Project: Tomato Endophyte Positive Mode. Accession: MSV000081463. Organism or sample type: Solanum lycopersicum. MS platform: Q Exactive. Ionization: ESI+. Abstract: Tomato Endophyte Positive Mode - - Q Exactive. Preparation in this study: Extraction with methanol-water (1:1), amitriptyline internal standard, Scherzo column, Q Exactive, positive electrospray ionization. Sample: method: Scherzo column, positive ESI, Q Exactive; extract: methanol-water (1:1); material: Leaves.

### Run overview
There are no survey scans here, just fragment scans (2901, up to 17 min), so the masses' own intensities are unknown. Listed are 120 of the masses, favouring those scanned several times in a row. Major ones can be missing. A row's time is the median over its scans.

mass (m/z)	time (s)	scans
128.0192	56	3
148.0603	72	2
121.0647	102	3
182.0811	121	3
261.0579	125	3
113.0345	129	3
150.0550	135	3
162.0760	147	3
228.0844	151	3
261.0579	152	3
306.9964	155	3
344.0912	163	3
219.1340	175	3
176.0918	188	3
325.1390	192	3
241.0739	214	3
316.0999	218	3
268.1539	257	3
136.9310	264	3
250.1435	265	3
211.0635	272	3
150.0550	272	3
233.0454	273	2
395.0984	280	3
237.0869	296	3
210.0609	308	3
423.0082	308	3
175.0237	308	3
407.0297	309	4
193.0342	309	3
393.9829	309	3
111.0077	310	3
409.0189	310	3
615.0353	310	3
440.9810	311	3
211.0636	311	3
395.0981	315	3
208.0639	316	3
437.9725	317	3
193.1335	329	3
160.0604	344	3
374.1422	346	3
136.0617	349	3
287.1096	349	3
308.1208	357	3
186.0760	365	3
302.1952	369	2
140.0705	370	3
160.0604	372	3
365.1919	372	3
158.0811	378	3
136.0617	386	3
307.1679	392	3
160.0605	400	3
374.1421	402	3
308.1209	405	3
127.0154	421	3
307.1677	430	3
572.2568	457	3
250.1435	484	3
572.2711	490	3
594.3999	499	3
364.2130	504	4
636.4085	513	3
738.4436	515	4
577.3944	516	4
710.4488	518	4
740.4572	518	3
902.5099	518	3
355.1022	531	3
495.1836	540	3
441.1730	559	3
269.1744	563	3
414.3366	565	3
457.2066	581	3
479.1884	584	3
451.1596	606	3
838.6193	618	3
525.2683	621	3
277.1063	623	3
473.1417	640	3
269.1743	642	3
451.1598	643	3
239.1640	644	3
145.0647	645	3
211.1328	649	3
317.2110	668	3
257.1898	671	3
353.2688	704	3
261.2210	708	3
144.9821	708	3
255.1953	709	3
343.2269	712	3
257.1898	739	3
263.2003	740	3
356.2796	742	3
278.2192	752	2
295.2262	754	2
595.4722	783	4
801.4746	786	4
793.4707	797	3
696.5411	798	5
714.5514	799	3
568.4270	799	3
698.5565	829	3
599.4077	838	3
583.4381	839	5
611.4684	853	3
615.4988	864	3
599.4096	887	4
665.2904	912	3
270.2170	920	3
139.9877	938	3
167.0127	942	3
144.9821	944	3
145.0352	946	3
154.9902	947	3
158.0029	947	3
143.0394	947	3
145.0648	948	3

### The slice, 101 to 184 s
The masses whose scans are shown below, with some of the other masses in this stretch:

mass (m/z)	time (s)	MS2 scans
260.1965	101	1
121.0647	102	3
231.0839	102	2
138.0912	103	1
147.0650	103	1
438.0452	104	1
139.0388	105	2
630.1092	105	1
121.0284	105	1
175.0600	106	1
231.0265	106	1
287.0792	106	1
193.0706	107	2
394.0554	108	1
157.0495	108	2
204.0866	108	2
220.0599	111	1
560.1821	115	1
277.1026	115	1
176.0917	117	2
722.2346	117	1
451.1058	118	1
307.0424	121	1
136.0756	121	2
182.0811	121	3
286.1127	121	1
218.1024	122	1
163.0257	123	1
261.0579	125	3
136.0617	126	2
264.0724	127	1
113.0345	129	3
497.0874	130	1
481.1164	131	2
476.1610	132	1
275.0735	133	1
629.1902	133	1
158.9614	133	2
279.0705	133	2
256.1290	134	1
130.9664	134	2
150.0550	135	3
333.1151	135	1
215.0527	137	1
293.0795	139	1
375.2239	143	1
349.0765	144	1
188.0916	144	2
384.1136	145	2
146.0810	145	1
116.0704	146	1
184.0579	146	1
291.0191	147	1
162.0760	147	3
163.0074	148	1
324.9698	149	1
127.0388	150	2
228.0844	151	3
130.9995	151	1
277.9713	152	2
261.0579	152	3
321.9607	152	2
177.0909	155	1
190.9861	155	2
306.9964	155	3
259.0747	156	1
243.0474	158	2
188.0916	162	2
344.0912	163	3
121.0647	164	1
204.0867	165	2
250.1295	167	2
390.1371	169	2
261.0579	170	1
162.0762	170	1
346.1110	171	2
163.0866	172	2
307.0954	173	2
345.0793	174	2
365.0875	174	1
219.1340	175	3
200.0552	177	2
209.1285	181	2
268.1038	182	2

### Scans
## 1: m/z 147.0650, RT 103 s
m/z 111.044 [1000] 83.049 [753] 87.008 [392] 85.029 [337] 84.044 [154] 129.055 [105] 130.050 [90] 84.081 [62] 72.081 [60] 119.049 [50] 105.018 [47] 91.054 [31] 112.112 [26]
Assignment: Ion formula C6H11O4+; adduct and structure open. Possibly formed in the source.
Peaks: m/z 83.049 C5H7O+ | m/z 85.029 C4H5O2+ | m/z 87.008 C3H3O3+ | m/z 105.018 C3H5O4+ | m/z 111.044 C6H7O2+ | m/z 129.055 C6H9O3+

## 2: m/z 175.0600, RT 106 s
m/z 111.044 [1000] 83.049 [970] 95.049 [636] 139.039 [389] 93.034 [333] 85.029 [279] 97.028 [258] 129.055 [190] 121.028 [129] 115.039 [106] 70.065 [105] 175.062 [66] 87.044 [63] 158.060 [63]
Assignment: Level 2: Quinic acid | C7H12O6 | [M+H-H2O]+ | O=C(O)C1(O)CC(O)C(O)C(O)C1. Compound class: Organic oxygen compounds > Organooxygen compounds.
Peaks: m/z 83.049 C5H7O+ | m/z 85.029 C4H5O2+ | m/z 87.044 C4H7O2+ | m/z 93.034 C6H5O+ | m/z 95.049 C6H7O+ | m/z 97.028 C5H5O2+ | m/z 111.044 C6H7O2+ | m/z 115.039 C5H7O3+ | m/z 121.028 C7H5O2+ | m/z 129.055 C6H9O3+ | m/z 139.039 C7H7O3+

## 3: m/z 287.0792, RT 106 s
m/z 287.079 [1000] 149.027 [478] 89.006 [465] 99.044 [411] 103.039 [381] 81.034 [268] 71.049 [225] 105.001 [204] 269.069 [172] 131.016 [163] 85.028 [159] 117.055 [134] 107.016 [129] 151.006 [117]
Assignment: C9H19O8S+; most likely C9H18O8S as [M+H]+. No structure assigned.
Possible structures for C9H18O8S [M+H]+ (probability): O=C(O)C(O)CCS(=O)CC(O)C(O)C(O)CO (in silico) (0.13) | something else (0.87)
Peaks: m/z 71.049 C4H7O+ | m/z 81.034 C5H5O+ | m/z 85.028 C4H5O2+ | m/z 89.006 C3H5OS+ | m/z 99.044 C5H7O2+ | m/z 103.039 C4H7O3+ | m/z 105.001 C3H5O2S+ | m/z 107.016 C3H7O2S+ | m/z 117.055 C5H9O3+ | m/z 131.016 C5H7O2S+ | m/z 149.027 C5H9O3S+ | m/z 151.006 C4H7O4S+ | m/z 269.069 C9H17O7S+ | m/z 287.079 C9H19O8S+ (precursor)

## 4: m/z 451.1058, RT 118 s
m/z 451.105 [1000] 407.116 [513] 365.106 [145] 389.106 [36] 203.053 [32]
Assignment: Neutral losses: CO2 to 407.116, C3H2O3 to 365.106. Candidate ion formulas, none certain: C15H24NaO14+, score 0.61; C21H23O9S+, score 0.33. Top candidate: [M+Na]+ of C15H24O14. Assuming C15H24NaO14+: assigned product ions: 407.116 C14H24NaO12+, 389.106 C14H22NaO11+, 365.106 C12H22NaO11+, 203.053 C6H12NaO6+. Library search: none.

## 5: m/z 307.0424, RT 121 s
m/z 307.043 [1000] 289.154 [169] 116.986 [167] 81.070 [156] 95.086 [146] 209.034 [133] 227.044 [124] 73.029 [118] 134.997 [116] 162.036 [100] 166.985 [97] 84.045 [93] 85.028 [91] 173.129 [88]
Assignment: Fragments with one fitting formula: 95.086 C7H11+, 85.028 C4H5O2+, 84.045 C4H6NO+, 81.070 C6H9+, 73.029 C3H5O2+. Commonly read as 84.045 (glutamate or glutamine fragment), though other structures fit. Formula: undetermined. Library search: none.

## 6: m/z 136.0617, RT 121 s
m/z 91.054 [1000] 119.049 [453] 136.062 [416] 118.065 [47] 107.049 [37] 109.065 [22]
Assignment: Ion formula C5H6N5+; adduct and structure open. Some main peaks are unassigned, so the spectrum may be mixed.

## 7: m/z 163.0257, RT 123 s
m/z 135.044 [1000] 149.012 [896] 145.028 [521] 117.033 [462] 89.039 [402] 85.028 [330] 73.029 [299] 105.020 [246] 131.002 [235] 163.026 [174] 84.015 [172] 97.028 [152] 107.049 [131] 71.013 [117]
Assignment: Fragments with one fitting formula: 97.028 C5H5O2+, 89.039 C7H5+, 85.028 C4H5O2+, 73.029 C3H5O2+, 71.013 C3H3O2+. Formula: undetermined. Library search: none.

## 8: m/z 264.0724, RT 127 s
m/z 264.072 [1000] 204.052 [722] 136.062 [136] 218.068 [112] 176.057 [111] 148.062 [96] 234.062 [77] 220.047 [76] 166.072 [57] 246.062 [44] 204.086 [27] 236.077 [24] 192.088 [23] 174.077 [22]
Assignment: C10H10N5O4+; most likely C10H9N5O4 as [M+H]+. No structure assigned.
Peaks: m/z 136.062 C5H6N5+ | m/z 148.062 C6H6N5+ | m/z 166.072 C6H8N5O+ | m/z 176.057 C7H6N5O+ | m/z 204.052 C8H6N5O2+ | m/z 218.068 C9H8N5O2+ | m/z 220.047 C8H6N5O3+ | m/z 234.062 C9H8N5O3+ | m/z 246.062 C10H8N5O3+ | m/z 264.072 C10H10N5O4+ (precursor)

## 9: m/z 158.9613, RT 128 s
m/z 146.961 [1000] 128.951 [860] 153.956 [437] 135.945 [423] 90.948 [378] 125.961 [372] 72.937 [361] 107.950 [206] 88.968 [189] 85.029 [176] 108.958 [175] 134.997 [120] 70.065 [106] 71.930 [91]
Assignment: Likely salt cluster ion.

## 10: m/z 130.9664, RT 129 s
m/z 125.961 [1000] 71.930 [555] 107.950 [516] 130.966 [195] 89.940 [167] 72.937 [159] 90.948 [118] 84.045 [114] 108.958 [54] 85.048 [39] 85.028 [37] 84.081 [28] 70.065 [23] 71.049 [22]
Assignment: Likely inorganic or metal-containing ion.

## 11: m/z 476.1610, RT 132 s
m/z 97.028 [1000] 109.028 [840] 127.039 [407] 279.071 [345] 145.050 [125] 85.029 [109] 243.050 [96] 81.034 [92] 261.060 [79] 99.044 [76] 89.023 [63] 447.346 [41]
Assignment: C16H30NO15+; most likely C16H26O15 as [M+NH4]+. No structure assigned. Likely class: Saccharolipids.
Possible structures for C16H26O15 [M+NH4]+ (probability): O=C(O)CC(O)C(=O)OCC1OC(O)C(O)C(O)C1OC1OC(CO)C(O)C(O)C1O (0.11) | O=C(O)CC(O)C(=O)OCC1(OC2OC(CO)C(O)C(O)C2O)OC(CO)C(O)C1O (0.05) | O=C(O)CC(O)C(=O)OCC1OC(OC2(CO)OC(CO)C(O)C2O)C(O)C(O)C1O (in silico) (0.04) | something else (0.80)
Peaks: m/z 81.034 C5H5O+ | m/z 85.029 C4H5O2+ | m/z 89.023 C3H5O3+ | m/z 97.028 C5H5O2+ | m/z 99.044 C5H7O2+ | m/z 109.028 C6H5O2+ | m/z 127.039 C6H7O3+ | m/z 145.050 C6H9O4+ | m/z 243.050 C10H11O7+ | m/z 261.060 C10H13O8+ | m/z 279.071 C10H15O9+

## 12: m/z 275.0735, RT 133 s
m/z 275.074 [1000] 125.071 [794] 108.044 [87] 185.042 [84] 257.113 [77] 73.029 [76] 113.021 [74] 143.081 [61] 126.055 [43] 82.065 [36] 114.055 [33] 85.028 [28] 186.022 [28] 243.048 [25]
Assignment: Ion formula C9H16NaO8+; adduct and structure open. This scan alone may not settle the call.

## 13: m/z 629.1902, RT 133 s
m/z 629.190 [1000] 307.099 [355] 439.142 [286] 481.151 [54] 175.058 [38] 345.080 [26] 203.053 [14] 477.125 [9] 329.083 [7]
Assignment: C22H38NaO19+; most likely C22H38O19 as [M+Na]+. No structure assigned. Likely class: Organooxygen compounds.
Possible structures for C22H38O19 [M+Na]+ (probability): COC1C(C(=O)O)OC(OC2C(OC3COC(OC(CO)C(O)C(O)CO)C(O)C3O)OCC(O)C2O)C(O)C1O (0.45) | something else (0.55)
Peaks: m/z 175.058 C5H12NaO5+ | m/z 203.053 C6H12NaO6+ | m/z 307.099 C10H20NaO9+ | m/z 345.080 C12H18NaO10+ | m/z 439.142 C15H28NaO13+ | m/z 629.190 C22H38NaO19+ (precursor)

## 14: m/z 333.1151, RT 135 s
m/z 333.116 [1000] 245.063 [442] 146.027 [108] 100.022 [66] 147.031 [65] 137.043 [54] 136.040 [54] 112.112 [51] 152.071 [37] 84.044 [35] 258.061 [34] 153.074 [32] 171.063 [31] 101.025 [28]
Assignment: C12H22NaO9+; most likely C12H22O9 as [M+Na]+. No structure assigned. This scan alone may not settle the call.
Peaks: m/z 171.063 C6H12NaO4+ | m/z 245.063 C8H14NaO7+ | m/z 333.116 C12H22NaO9+ (precursor)

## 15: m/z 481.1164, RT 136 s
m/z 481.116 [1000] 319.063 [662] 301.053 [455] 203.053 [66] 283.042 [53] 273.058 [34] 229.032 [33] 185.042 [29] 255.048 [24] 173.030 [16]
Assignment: Comes out with scan 11, and the two masses fit one molecule, C16H26O15, as [M+NH4]+ there and [M+Na]+ here. The ion is then C16H26NaO15+.
Peaks: m/z 185.042 C6H10NaO5+ | m/z 203.053 C6H12NaO6+ | m/z 229.032 C7H10NaO7+ | m/z 273.058 C9H14NaO8+ | m/z 283.042 C10H12NaO8+ | m/z 301.053 C10H14NaO9+ | m/z 319.063 C10H16NaO10+ | m/z 481.116 C16H26NaO15+ (precursor)

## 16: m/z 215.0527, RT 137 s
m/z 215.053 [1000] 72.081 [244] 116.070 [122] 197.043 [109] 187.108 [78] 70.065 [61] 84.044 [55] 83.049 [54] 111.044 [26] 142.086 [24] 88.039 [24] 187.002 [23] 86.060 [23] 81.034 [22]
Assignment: Neutral losses: H2O to 197.043. Fragments with one fitting formula: 84.044 C4H6NO+, 83.049 C5H7O+. Commonly read as 84.044 (glutamate or glutamine fragment), though other structures fit. Formula: undetermined. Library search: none.

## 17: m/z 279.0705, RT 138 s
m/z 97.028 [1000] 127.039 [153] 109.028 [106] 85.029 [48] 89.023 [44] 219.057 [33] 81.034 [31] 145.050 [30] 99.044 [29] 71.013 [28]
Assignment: Ion formula C10H15O9+; adduct and structure open.
Peaks: m/z 85.029 C4H5O2+ | m/z 89.023 C3H5O3+ | m/z 97.028 C5H5O2+ | m/z 109.028 C6H5O2+ | m/z 127.039 C6H7O3+

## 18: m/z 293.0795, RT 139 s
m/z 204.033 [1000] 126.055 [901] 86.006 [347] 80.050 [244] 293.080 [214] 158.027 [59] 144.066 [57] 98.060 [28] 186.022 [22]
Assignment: C10H17N2O6S+; most likely C10H16N2O6S as [M+H]+. No structure assigned. Likely class: Carboxylic acids and derivatives.
Possible structures for C10H16N2O6S [M+H]+ (probability): NC(CSC1CC(C(=O)O)NC(C(=O)O)C1)C(=O)O (in silico) (0.16) | NC(CSC1CC(C(=O)O)NCC1C(=O)O)C(=O)O (in silico) (0.04) | something else (0.80)
Peaks: m/z 80.050 C5H6N+ | m/z 86.006 C3H4NS+ | m/z 126.055 C6H8NO2+ | m/z 144.066 C6H10NO3+ | m/z 158.027 C6H8NO2S+ | m/z 204.033 C7H10NO4S+ | m/z 293.080 C10H17N2O6S+ (precursor)

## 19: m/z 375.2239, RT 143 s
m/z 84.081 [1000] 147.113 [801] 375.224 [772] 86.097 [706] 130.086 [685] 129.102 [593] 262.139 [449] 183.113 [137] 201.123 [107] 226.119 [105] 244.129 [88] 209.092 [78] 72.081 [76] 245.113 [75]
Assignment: C16H31N4O6+; most likely C16H30N4O6 as [M+H]+. No structure assigned.
Possible structures for C16H30N4O6 [M+H]+ (probability): isoleucylaspartyllysine, CCC(C)C(N)C(=O)NC(CC(=O)O)C(=O)NC(CCCCN)C(=O)O (0.24) | leucylaspartyllysine, CC(C)CC(N)C(=O)NC(CC(=O)O)C(=O)NC(CCCCN)C(=O)O (0.07) | something else (0.69)
Peaks: m/z 72.081 C4H10N+ | m/z 84.081 C5H10N+ | m/z 86.097 C5H12N+ | m/z 129.102 C6H13N2O+ | m/z 130.086 C6H12NO2+ | m/z 147.113 C6H15N2O2+ | m/z 183.113 C9H15N2O2+ | m/z 201.123 C9H17N2O3+ | m/z 226.119 C10H16N3O3+ | m/z 244.129 C10H18N3O4+ | m/z 245.113 C10H17N2O5+ | m/z 262.139 C10H20N3O5+ | m/z 375.224 C16H31N4O6+ (precursor)

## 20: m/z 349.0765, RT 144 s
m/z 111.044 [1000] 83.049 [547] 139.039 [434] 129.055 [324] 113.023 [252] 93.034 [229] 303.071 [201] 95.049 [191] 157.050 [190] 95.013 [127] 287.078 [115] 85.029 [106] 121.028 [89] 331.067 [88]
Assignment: Ion formula C13H17O11+; adduct and structure open.
Peaks: m/z 83.049 C5H7O+ | m/z 85.029 C4H5O2+ | m/z 93.034 C6H5O+ | m/z 95.013 C5H3O2+ | m/z 95.049 C6H7O+ | m/z 111.044 C6H7O2+ | m/z 113.023 C5H5O3+ | m/z 121.028 C7H5O2+ | m/z 129.055 C6H9O3+ | m/z 139.039 C7H7O3+ | m/z 157.050 C7H9O4+ | m/z 303.071 C12H15O9+ | m/z 331.067 C13H15O10+

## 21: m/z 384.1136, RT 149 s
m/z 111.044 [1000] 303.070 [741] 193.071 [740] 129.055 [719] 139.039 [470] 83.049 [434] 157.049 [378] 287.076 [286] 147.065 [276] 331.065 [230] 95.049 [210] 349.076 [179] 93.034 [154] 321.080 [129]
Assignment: Ion formula C13H22NO12+; adduct and structure open.
Peaks: m/z 83.049 C5H7O+ | m/z 93.034 C6H5O+ | m/z 95.049 C6H7O+ | m/z 111.044 C6H7O2+ | m/z 129.055 C6H9O3+ | m/z 139.039 C7H7O3+ | m/z 147.065 C6H11O4+ | m/z 157.049 C7H9O4+ | m/z 193.071 C7H13O6+ | m/z 287.076 C12H15O8+ | m/z 303.070 C12H15O9+ | m/z 331.065 C13H15O10+ | m/z 349.076 C13H17O11+

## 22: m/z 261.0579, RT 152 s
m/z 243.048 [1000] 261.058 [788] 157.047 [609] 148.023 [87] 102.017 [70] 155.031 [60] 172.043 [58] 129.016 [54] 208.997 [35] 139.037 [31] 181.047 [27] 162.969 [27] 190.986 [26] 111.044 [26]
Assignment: C8H14NaO8+; most likely C8H14O8 as [M+Na]+. No structure assigned.
Possible structures for C8H14O8 [M+Na]+ (probability): 3-Deoxy-manno-oct-2-ulosonic acid, O=C(O)C1(O)CC(O)C(O)C(C(O)CO)O1 (0.29) | O=C(O)C1(O)CC(O)C(C(O)C(O)CO)O1 (0.04) | CC(O)C(O)C(O)C(O)C(O)C(=O)C(=O)O (in silico) (0.03) | something else (0.64)
Peaks: m/z 129.016 C3H6NaO4+ | m/z 155.031 C5H8NaO4+ | m/z 157.047 C5H10NaO4+ | m/z 243.048 C8H12NaO7+ | m/z 261.058 C8H14NaO8+ (precursor)

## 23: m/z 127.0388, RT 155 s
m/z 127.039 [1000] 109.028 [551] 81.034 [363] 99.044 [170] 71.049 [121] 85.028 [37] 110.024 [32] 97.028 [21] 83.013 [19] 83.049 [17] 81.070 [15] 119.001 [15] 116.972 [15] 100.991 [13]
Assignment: Level 3: related to the [M+H]+ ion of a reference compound, Cc1cc(O)c(C)o1, with +O -H2 (+13.9793 Da). (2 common, 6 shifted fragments) Formula C6H6O3, [M+H]+. Suggests CH2 oxidized to a carbonyl. The formula is firmer than the structure.
Peaks: m/z 71.049 C4H7O+ | m/z 81.034 C5H5O+ | m/z 83.013 C4H3O2+ | m/z 85.028 C4H5O2+ | m/z 99.044 C5H7O2+ | m/z 109.028 C6H5O2+ | m/z 127.039 C6H7O3+ (precursor)

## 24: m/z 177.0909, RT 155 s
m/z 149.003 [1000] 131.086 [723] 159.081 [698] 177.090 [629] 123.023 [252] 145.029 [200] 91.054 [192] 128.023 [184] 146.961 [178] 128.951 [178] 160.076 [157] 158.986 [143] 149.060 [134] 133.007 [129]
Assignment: Ion formula C11H13O2+; adduct and structure open.

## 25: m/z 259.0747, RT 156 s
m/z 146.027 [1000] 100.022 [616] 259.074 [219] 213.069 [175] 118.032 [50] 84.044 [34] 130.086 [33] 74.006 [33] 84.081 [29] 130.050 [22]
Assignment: Ion formula C10H15N2O4S+; adduct and structure open. Likely class: Carboxylic acids and derivatives.
Peaks: m/z 100.022 C4H6NS+ | m/z 118.032 C4H8NOS+ | m/z 146.027 C5H8NO2S+ | m/z 213.069 C9H13N2O2S+ | m/z 259.074 C10H15N2O4S+ (precursor)

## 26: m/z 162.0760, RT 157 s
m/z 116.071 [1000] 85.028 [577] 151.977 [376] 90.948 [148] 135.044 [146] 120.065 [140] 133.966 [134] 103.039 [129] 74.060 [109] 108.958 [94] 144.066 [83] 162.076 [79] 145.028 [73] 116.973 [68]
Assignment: C6H12NO4+; most likely C6H11NO4 as [M+H]+. No structure assigned.
Peaks: m/z 74.060 C3H8NO+ | m/z 85.028 C4H5O2+ | m/z 103.039 C4H7O3+ | m/z 116.071 C5H10NO2+ | m/z 120.065 C4H10NO3+ | m/z 144.066 C6H10NO3+ | m/z 162.076 C6H12NO4+ (precursor)

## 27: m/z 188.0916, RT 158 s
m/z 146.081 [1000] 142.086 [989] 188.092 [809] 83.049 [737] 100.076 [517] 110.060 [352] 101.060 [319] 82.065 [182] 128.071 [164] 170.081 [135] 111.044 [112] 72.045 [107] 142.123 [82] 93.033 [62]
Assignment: Ion formula C8H14NO4+; adduct and structure open.
Peaks: m/z 72.045 C3H6NO+ | m/z 82.065 C5H8N+ | m/z 83.049 C5H7O+ | m/z 93.033 C6H5O+ | m/z 100.076 C5H10NO+ | m/z 101.060 C5H9O2+ | m/z 110.060 C6H8NO+ | m/z 111.044 C6H7O2+ | m/z 128.071 C6H10NO2+ | m/z 142.086 C7H12NO2+ | m/z 146.081 C6H12NO3+ | m/z 170.081 C8H12NO3+ | m/z 188.092 C8H14NO4+ (precursor)

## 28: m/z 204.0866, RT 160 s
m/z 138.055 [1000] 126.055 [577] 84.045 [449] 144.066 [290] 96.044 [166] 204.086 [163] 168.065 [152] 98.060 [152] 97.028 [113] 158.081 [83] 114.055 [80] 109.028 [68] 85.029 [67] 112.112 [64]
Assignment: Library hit: N-acetylglucosamine; C8H15NO6; [M+H-H2O]+; CC(=O)NC1C(O)OC(CO)C(O)C1O. Could also be N-Acetyl-D-Mannosamine (CC(O)=NC(C=O)C(O)C(O)C(O)CO). Belongs to Organic oxygen compounds / Organooxygen compounds.
Peaks: m/z 84.045 C4H6NO+ | m/z 96.044 C5H6NO+ | m/z 97.028 C5H5O2+ | m/z 98.060 C5H8NO+ | m/z 109.028 C6H5O2+ | m/z 114.055 C5H8NO2+ | m/z 126.055 C6H8NO2+ | m/z 138.055 C7H8NO2+ | m/z 144.066 C6H10NO3+ | m/z 168.065 C8H10NO3+ | m/z 204.086 C8H14NO5+ (precursor)

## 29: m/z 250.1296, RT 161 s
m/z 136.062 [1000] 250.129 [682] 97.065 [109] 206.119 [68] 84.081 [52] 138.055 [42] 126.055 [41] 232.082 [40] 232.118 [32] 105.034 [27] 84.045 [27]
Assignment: Ion formula C11H16N5O2+; adduct and structure open.
Peaks: m/z 84.081 C5H10N+ | m/z 97.065 C6H9O+ | m/z 126.055 C6H8NO2+ | m/z 136.062 C5H6N5+ | m/z 138.055 C7H8NO2+ | m/z 250.129 C11H16N5O2+ (precursor)

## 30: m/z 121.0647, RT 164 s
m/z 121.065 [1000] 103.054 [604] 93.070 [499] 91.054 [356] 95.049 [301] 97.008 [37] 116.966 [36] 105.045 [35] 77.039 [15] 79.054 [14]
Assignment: Ion formula C8H9O+; adduct and structure open.
Peaks: m/z 91.054 C7H7+ | m/z 93.070 C7H9+ | m/z 95.049 C6H7O+ | m/z 103.054 C8H7+ | m/z 121.065 C8H9O+ (precursor)

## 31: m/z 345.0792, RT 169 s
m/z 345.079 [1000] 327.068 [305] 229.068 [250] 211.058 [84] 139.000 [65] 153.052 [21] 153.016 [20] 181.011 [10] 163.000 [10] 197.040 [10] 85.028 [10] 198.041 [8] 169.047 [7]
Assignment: C12H18NaO10+; most likely C12H18O10 as [M+Na]+. No structure assigned.
Possible structures for C12H18O10 [M+Na]+ (probability): Lepidimoic acid, CC1OC(O)C(OC2OC(C(=O)O)=CC(O)C2O)C(O)C1O (0.37) | CC(O)C(O)C(O)C(C=O)OC1OC(C(=O)O)=CC(O)C1O (0.14) | CC(O)C1OC(O)C(OC2OC(C(=O)O)=CC(O)C2O)C1O (0.04) | something else (0.45)
Peaks: m/z 139.000 C4H4NaO4+ | m/z 153.016 C5H6NaO4+ | m/z 153.052 C6H10NaO3+ | m/z 211.058 C8H12NaO5+ | m/z 229.068 C8H14NaO6+ | m/z 327.068 C12H16NaO9+ | m/z 345.079 C12H18NaO10+ (precursor)

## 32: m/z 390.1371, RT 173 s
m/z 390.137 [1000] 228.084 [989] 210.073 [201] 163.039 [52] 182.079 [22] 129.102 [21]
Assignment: C14H25NNaO10+; most likely C14H25NO10 as [M+Na]+. No structure assigned.
Peaks: m/z 163.039 C9H7O3+ | m/z 210.073 C8H13NNaO4+ | m/z 228.084 C8H15NNaO5+ | m/z 390.137 C14H25NNaO10+ (precursor)

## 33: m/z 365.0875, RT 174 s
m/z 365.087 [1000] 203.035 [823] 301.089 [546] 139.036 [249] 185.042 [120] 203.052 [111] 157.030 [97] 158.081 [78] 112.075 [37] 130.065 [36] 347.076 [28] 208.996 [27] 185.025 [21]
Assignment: C12H22NaO9S+; most likely C12H22O9S as [M+Na]+. No structure assigned. Likely class: Fatty Acyls.
Possible structures for C12H22O9S [M+Na]+ (probability): C[S+]([O-])CCCC(OC1OC(CO)C(O)C(O)C1O)C(=O)O (in silico) (0.11) | something else (0.89)
Peaks: m/z 139.036 C5H8NaO3+ | m/z 157.030 C5H10NaO2S+ | m/z 203.035 C6H12NaO4S+ | m/z 203.052 C6H12NaO6+ | m/z 301.089 C11H18NaO8+ | m/z 365.087 C12H22NaO9S+ (precursor)

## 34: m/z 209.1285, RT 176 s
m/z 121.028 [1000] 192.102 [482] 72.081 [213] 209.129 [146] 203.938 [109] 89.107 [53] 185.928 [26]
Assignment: Ion formula C11H17N2O2+; adduct and structure open. Likely class: Benzene and substituted derivatives.
Peaks: m/z 72.081 C4H10N+ | m/z 89.107 C4H13N2+ | m/z 121.028 C7H5O2+ | m/z 192.102 C11H14NO2+ | m/z 209.129 C11H17N2O2+ (precursor)

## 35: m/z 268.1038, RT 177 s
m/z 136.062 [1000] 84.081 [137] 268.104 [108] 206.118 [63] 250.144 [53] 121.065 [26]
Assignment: Ion formula C10H14N5O4+; adduct and structure open.
Possible structures for C10H13N5O4 [M+H]+ (probability): 2-(hydroxymethyl)-5-(2-imino-1H-purin-9-yl)oxolane-3,4-diol, N=c1nc2c(c[nH]1)ncn2C1OC(CO)C(O)C1O (0.12) | Adenosine, Nc1ncnc2c1ncn2C1OC(CO)C(O)C1O (0.08) | 2-(6-aminopurin-9-yl)-5-methoxyoxolane-3,4-diol, COC1OC(n2cnc3c(N)ncnc32)C(O)C1O (0.05) | something else (0.75)
Peaks: m/z 84.081 C5H10N+ | m/z 136.062 C5H6N5+ | m/z 268.104 C10H14N5O4+ (precursor)

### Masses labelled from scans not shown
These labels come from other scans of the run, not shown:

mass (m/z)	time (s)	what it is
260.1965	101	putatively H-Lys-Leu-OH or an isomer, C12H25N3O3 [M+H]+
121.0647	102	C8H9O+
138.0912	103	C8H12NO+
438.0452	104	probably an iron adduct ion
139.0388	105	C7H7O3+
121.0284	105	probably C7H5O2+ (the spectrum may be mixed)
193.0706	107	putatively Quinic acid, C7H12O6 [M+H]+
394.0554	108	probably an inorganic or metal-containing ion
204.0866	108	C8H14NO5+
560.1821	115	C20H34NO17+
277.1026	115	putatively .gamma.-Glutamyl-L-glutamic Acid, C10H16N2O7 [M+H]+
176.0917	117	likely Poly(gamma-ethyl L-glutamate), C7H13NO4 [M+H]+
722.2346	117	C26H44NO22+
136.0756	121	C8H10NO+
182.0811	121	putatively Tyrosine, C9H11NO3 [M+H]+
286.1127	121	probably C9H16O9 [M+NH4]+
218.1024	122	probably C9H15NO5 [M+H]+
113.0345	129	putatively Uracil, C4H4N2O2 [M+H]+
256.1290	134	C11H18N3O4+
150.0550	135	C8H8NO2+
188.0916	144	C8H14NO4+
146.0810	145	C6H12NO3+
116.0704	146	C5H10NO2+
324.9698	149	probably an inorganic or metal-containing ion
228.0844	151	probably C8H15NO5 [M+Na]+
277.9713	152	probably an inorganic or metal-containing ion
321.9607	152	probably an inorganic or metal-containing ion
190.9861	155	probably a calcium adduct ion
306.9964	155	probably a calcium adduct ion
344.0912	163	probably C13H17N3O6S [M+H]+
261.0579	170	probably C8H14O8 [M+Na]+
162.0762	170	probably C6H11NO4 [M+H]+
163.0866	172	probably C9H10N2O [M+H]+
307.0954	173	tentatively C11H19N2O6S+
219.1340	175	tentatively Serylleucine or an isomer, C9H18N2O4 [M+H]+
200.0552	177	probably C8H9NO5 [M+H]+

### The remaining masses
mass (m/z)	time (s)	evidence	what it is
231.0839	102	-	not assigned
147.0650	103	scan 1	C6H11O4+
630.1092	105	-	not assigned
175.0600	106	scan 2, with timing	probably [M+H-H2O]+ of the molecule that gives 193.0706 (putatively Quinic acid)
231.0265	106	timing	probably [M+K]+ of the molecule that gives 193.0706 (putatively Quinic acid)
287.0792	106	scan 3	probably C9H18O8S [M+H]+
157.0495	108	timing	probably [M+H-2H2O]+ of the molecule that gives 193.0706 (putatively Quinic acid)
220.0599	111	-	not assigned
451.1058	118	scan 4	not assigned
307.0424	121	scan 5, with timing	probably [M+K]+ of the molecule that gives 286.1127 (C9H16O9)
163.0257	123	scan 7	not assigned
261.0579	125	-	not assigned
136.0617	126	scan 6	probably C5H6N5+ (the spectrum may be mixed)
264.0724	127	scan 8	probably C10H9N5O4 [M+H]+
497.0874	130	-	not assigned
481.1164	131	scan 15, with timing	probably [M+Na]+ of the molecule that gives 476.1610 (C16H26O15)
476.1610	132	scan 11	probably C16H26O15 [M+NH4]+
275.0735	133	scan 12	probably C9H16NaO8+
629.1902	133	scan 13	probably C22H38O19 [M+Na]+
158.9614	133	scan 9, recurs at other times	probably a salt cluster ion (perhaps background, or a peak's tail)
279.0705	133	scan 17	C10H15O9+
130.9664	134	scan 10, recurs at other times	probably an inorganic or metal-containing ion (perhaps background, or a peak's tail)
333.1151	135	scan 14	probably C12H22O9 [M+Na]+
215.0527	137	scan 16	not assigned
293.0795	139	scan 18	probably C10H16N2O6S [M+H]+
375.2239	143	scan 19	probably C16H30N4O6 [M+H]+
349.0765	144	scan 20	C13H17O11+
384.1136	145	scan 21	C13H22NO12+
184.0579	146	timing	probably [M+Na]+ of the molecule that gives 162.0760 (C6H11NO4)
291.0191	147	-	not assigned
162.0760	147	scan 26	probably C6H11NO4 [M+H]+
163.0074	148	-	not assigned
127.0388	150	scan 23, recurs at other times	probably C6H6O3 [M+H]+ (perhaps background, or a peak's tail)
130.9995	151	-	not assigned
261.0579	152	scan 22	probably C8H14O8 [M+Na]+
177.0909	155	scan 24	probably C11H13O2+
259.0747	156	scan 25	C10H15N2O4S+
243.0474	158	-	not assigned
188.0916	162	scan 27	C8H14NO4+
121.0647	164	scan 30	C8H9O+
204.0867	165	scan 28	putatively N-acetylglucosamine or an isomer, C8H15NO6 [M+H-H2O]+
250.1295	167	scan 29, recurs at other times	C11H16N5O2+ (perhaps background, or a peak's tail)
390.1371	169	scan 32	probably C14H25NO10 [M+Na]+
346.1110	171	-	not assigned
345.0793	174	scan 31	probably C12H18O10 [M+Na]+
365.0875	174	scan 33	probably C12H22O9S [M+Na]+
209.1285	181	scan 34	C11H17N2O2+
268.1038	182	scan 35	C10H14N5O4+

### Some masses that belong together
- At 107 s, 4 masses probably come from one molecule, putatively Quinic acid (C7H12O6): 193.0706 [M+H]+, 231.0265 [M+K]+, 175.0600 [M+H-H2O]+ and 157.0495 [M+H-2H2O]+.
- At 121 s, 2 masses probably come from one molecule, C9H16O9: 286.1127 [M+NH4]+ and 307.0424 [M+K]+.
- At 132 s, 2 masses probably come from one molecule, C16H26O15: 476.1610 [M+NH4]+ and 481.1164 [M+Na]+.
- At 147 s, 2 masses probably come from one molecule, C6H11NO4: 162.0760 [M+H]+ and 184.0579 [M+Na]+.